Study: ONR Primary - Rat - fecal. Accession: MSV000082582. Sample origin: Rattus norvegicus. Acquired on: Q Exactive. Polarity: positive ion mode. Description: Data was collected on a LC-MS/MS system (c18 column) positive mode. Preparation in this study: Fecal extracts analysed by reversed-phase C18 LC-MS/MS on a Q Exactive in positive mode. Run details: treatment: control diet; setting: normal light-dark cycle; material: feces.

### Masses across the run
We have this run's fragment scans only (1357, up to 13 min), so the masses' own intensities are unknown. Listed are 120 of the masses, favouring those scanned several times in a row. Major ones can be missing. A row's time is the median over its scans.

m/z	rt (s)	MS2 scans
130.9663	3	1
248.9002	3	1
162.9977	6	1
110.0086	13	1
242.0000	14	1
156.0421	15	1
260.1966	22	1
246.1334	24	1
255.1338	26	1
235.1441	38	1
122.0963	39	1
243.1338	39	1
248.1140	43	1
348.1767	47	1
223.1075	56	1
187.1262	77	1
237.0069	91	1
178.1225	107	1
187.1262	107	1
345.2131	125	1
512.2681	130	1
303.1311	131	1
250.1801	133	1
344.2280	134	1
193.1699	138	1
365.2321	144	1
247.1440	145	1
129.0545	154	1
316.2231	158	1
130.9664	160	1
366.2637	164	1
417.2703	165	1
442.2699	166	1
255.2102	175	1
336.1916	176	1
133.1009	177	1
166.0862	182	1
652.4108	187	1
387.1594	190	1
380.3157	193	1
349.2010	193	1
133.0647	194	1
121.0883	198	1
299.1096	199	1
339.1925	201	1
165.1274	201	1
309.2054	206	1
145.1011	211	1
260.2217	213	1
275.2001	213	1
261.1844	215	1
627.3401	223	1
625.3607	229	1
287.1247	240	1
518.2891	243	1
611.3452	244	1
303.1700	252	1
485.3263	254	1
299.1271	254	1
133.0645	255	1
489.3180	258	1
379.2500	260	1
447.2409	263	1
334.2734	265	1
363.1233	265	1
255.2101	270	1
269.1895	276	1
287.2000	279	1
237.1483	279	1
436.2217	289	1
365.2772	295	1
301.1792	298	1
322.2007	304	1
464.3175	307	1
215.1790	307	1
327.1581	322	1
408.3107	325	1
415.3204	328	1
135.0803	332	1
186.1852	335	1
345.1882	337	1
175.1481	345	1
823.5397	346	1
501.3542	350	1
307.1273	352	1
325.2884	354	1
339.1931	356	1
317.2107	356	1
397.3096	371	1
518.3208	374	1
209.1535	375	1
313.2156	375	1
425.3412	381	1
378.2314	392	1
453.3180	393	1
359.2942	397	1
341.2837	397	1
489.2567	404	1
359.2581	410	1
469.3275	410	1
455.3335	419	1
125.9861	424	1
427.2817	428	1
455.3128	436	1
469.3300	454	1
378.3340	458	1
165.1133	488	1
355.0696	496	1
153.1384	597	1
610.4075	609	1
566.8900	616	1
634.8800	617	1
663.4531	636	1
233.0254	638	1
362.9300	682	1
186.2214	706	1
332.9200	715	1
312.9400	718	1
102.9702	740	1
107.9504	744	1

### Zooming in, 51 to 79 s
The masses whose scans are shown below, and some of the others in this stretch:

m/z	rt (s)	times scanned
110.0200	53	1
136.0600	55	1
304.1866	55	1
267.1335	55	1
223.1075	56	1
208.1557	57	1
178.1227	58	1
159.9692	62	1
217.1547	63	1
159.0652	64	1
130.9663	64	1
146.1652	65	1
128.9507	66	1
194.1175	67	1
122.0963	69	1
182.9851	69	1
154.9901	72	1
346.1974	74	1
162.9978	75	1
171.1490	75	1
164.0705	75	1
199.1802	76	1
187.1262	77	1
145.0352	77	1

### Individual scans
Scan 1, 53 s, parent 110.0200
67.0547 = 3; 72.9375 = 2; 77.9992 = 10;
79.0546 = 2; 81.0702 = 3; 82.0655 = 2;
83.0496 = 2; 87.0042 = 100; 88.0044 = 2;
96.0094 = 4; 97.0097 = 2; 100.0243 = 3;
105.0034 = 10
Reads as inorganic or metal-containing ion. A better scan would help confirm this.

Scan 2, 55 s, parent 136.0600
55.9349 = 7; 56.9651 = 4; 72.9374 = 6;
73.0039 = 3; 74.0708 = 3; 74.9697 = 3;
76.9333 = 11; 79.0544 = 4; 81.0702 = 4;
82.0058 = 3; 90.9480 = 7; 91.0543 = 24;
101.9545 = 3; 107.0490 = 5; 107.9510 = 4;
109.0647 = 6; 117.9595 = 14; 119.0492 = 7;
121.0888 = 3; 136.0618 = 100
Best ion formula, uncertain: C4H10NO4+. Possibly formed in the source.

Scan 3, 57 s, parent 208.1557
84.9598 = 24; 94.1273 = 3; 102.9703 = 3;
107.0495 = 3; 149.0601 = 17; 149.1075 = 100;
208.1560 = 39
Best ion formula, uncertain: C10H18N5+.
Fragment ions:
  m/z 149.1075 C9H13N2+ (loss of CH5N3)
  m/z 208.1560 C10H18N5+ precursor

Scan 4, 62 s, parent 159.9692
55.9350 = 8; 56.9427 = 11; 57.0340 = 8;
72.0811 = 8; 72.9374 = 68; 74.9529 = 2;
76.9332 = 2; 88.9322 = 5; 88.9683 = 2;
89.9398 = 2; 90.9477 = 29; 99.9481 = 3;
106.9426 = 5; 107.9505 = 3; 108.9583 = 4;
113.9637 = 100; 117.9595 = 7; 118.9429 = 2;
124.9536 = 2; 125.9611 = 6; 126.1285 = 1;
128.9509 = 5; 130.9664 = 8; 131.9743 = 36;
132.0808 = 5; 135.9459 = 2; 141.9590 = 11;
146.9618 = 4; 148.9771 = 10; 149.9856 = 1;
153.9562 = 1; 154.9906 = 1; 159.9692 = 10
Reads as inorganic or metal-containing ion.

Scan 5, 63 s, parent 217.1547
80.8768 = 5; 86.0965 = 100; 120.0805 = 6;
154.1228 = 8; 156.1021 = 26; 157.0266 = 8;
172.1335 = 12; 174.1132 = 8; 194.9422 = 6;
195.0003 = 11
Ion C10H21N2O3+, likely [M+H]+ of C10H20N2O3; structure open. Likely class: Carboxylic acids and derivatives.
Fragment ions:
  m/z 86.0965 C5H12N+
  m/z 120.0805 C8H10N+
  m/z 154.1228 C9H16NO+ (loss of CH5NO2)
  m/z 156.1021 C8H14NO2+ (loss of C2H7NO)
  m/z 172.1335 C9H18NO2+ (loss of CH3NO)
  m/z 174.1132 C8H16NO3+ (loss of C2H5N)

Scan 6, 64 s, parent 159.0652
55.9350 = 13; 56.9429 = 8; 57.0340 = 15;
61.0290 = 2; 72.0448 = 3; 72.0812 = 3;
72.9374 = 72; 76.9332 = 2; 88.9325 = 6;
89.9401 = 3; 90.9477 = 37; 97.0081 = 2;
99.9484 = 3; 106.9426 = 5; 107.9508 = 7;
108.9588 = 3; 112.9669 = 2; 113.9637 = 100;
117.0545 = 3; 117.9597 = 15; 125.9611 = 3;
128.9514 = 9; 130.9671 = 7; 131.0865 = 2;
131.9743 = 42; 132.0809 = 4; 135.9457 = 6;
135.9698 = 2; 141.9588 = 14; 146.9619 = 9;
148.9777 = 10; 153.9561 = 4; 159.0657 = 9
Best ion formula, uncertain: C7H11O4+. This spectrum alone may not be enough to confirm it. Some main peaks are unassigned, so the spectrum may be mixed.

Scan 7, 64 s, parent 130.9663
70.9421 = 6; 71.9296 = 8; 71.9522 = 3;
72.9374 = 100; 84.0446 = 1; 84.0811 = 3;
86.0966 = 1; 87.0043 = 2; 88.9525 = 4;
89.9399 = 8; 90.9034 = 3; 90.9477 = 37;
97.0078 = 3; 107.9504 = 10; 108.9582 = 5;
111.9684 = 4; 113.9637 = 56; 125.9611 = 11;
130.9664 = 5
Reads as inorganic or metal-containing ion.

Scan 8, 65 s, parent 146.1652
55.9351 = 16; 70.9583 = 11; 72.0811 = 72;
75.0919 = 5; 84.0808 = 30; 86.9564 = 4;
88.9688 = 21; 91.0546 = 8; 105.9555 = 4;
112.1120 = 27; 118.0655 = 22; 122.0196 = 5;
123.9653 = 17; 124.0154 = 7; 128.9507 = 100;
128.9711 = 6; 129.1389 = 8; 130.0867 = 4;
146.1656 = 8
Ion formula C7H20N3+; adduct and structure open. Some main peaks are unassigned, so the spectrum may be mixed.

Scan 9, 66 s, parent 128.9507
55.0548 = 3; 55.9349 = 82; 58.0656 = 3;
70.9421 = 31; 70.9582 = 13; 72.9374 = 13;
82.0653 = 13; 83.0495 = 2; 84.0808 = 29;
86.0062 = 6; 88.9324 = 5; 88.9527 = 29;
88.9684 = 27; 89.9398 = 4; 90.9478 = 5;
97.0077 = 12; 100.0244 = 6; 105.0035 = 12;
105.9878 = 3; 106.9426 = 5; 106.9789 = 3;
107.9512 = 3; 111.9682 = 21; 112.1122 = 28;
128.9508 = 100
Reads as inorganic or metal-containing ion.

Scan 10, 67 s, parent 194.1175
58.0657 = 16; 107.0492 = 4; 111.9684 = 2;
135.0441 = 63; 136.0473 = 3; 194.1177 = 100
Tentatively (4-carboxyphenyl)methyl-trimethylazanium, C[N+](C)(C)Cc1ccc(C(=O)O)cc1 or a related isomer (C11H16NO2, [M]+).
Candidates for C11H16NO2 [M]+, with the chance of each:
  0.48 (4-carboxyphenyl)methyl-trimethylazanium, C[N+](C)(C)Cc1ccc(C(=O)O)cc1
  0.06 (3-carboxyphenyl)methyl-trimethylazanium, C[N+](C)(C)Cc1cccc(C(=O)O)c1
  0.46 not listed
Fragment ions:
  m/z 58.0657 C3H8N+
  m/z 107.0492 C7H7O+ (loss of C4H9NO)
  m/z 135.0441 C8H7O2+ (loss of C3H9N)
  m/z 194.1177 C11H16NO2+ precursor

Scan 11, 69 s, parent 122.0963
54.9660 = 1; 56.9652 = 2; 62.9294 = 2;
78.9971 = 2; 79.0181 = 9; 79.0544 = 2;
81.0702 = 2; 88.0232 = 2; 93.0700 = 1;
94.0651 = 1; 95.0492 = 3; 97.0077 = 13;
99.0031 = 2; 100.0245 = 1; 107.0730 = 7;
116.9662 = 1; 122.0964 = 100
Ion formula C8H12N+; adduct and structure open.

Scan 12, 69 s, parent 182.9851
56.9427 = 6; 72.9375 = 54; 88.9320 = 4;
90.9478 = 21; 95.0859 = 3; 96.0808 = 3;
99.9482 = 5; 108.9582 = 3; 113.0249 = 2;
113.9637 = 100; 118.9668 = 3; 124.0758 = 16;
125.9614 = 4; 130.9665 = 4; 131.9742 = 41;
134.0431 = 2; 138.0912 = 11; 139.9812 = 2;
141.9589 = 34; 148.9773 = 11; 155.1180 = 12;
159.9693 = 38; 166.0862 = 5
Reads as inorganic or metal-containing ion.

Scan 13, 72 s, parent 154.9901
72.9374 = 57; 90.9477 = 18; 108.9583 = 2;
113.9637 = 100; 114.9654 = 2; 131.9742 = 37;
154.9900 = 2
Reads as inorganic or metal-containing ion.

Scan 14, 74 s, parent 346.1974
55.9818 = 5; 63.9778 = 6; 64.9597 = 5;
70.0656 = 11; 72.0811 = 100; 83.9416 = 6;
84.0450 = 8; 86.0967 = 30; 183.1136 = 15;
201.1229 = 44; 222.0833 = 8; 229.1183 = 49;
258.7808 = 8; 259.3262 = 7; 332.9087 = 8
Ion C15H28N3O6+, likely [M+H]+ of C15H27N3O6; structure open.
Candidates for C15H27N3O6 [M+H]+, with the chance of each:
  0.28 Val-Glu-Val, CC(C)C(N)C(=O)NC(CCC(=O)O)C(=O)NC(C(=O)O)C(C)C
  0.10 Glu-Val-Val, CC(C)C(NC(=O)C(NC(=O)C(N)CCC(=O)O)C(C)C)C(=O)O
  0.62 not listed
Fragment ions:
  m/z 70.0656 C4H8N+
  m/z 72.0811 C4H10N+
  m/z 84.0450 C4H6NO+
  m/z 86.0967 C5H12N+
  m/z 183.1136 C9H15N2O2+
  m/z 201.1229 C9H17N2O3+
  m/z 229.1183 C10H17N2O4+

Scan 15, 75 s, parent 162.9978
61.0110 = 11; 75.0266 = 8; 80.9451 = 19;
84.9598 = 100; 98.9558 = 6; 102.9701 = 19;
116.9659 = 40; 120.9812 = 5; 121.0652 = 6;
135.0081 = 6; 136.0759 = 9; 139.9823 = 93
Reads as inorganic or metal-containing ion. A better scan would help confirm this.

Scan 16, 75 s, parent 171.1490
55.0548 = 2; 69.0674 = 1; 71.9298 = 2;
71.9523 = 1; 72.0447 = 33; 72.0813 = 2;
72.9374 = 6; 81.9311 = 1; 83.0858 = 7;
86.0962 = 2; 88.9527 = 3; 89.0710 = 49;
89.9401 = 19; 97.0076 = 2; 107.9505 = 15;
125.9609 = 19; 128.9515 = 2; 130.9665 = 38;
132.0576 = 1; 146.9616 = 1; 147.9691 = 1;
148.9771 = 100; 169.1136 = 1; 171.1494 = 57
Best ion formula, uncertain: C9H19N2O+. Some main peaks are unassigned, so the spectrum may be mixed.

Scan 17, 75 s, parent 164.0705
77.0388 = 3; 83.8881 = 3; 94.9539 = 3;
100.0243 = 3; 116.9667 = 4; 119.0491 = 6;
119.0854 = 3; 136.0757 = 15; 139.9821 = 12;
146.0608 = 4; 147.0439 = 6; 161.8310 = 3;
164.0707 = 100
Ion formula C9H10NO2+; adduct and structure open.
Fragment ions:
  m/z 77.0388 C6H5+ (loss of C3H5NO2)
  m/z 119.0491 C8H7O+ (loss of CH3NO)
  m/z 136.0757 C8H10NO+ (loss of CO)
  m/z 146.0608 C9H8NO+ (loss of H2O)
  m/z 147.0439 C9H7O2+ (loss of NH3)
  m/z 164.0707 C9H10NO2+ precursor

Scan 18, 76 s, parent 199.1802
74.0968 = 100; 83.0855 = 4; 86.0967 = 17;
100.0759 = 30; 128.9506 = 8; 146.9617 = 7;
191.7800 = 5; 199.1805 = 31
Ion C11H23N2O+, likely [M+H]+ of C11H22N2O; structure open. Likely class: Organic carbonic acids and derivatives.
Candidates for C11H22N2O [M+H]+, with the chance of each:
  0.20 3-cyclohexyl-1,1-diethylurea, CCN(CC)C(=O)NC1CCCCC1
  0.80 not listed
Fragment ions:
  m/z 74.0968 C4H12N+
  m/z 83.0855 C6H11+
  m/z 86.0967 C5H12N+
  m/z 100.0759 C5H10NO+ (loss of C6H13N)
  m/z 199.1805 C11H23N2O+ precursor

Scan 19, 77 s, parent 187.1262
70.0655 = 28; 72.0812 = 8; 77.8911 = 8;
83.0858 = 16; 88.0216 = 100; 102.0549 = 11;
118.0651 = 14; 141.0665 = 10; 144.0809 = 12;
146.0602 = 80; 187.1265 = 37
Ion C9H19N2S+, likely [M+H]+ of C9H18N2S; structure open. A better scan would help confirm this.
Fragment ions:
  m/z 70.0655 C4H8N+
  m/z 72.0812 C4H10N+
  m/z 83.0858 C6H11+
  m/z 88.0216 C3H6NS+ (loss of C6H13N)
  m/z 187.1265 C9H19N2S+ precursor

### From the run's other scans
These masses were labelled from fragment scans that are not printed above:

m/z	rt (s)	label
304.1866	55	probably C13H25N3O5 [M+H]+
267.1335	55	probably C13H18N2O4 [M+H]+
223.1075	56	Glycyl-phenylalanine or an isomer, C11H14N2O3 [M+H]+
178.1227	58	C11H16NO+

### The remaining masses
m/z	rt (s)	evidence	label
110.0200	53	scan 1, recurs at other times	probably an inorganic or metal-containing ion (perhaps background, or a peak's tail)
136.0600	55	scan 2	tentatively C4H10NO4+
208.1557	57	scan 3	tentatively C10H18N5+
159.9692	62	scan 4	probably an inorganic or metal-containing ion
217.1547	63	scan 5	probably C10H20N2O3 [M+H]+
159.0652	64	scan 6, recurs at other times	tentatively C7H11O4+ (the spectrum may be mixed) (perhaps background, or a peak's tail)
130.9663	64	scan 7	probably an inorganic or metal-containing ion
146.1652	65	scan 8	probably C7H20N3+ (the spectrum may be mixed)
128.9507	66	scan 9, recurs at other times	probably an inorganic or metal-containing ion (perhaps background, or a peak's tail)
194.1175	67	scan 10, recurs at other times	tentatively (4-carboxyphenyl)methyl-trimethylazanium or an isomer, C11H16NO2 [M]+, usually a lab contaminant (perhaps background, or a peak's tail)
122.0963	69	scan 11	probably C8H12N+
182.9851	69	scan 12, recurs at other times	probably an inorganic or metal-containing ion (perhaps background, or a peak's tail)
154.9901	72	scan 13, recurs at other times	probably an inorganic or metal-containing ion (perhaps background, or a peak's tail)
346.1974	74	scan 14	probably C15H27N3O6 [M+H]+
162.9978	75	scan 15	probably an inorganic or metal-containing ion
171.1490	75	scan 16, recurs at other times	tentatively C9H19N2O+ (the spectrum may be mixed) (perhaps background, or a peak's tail)
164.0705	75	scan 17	C9H10NO2+
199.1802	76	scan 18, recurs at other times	probably C11H22N2O [M+H]+ (perhaps background, or a peak's tail)
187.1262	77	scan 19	probably C9H18N2S [M+H]+
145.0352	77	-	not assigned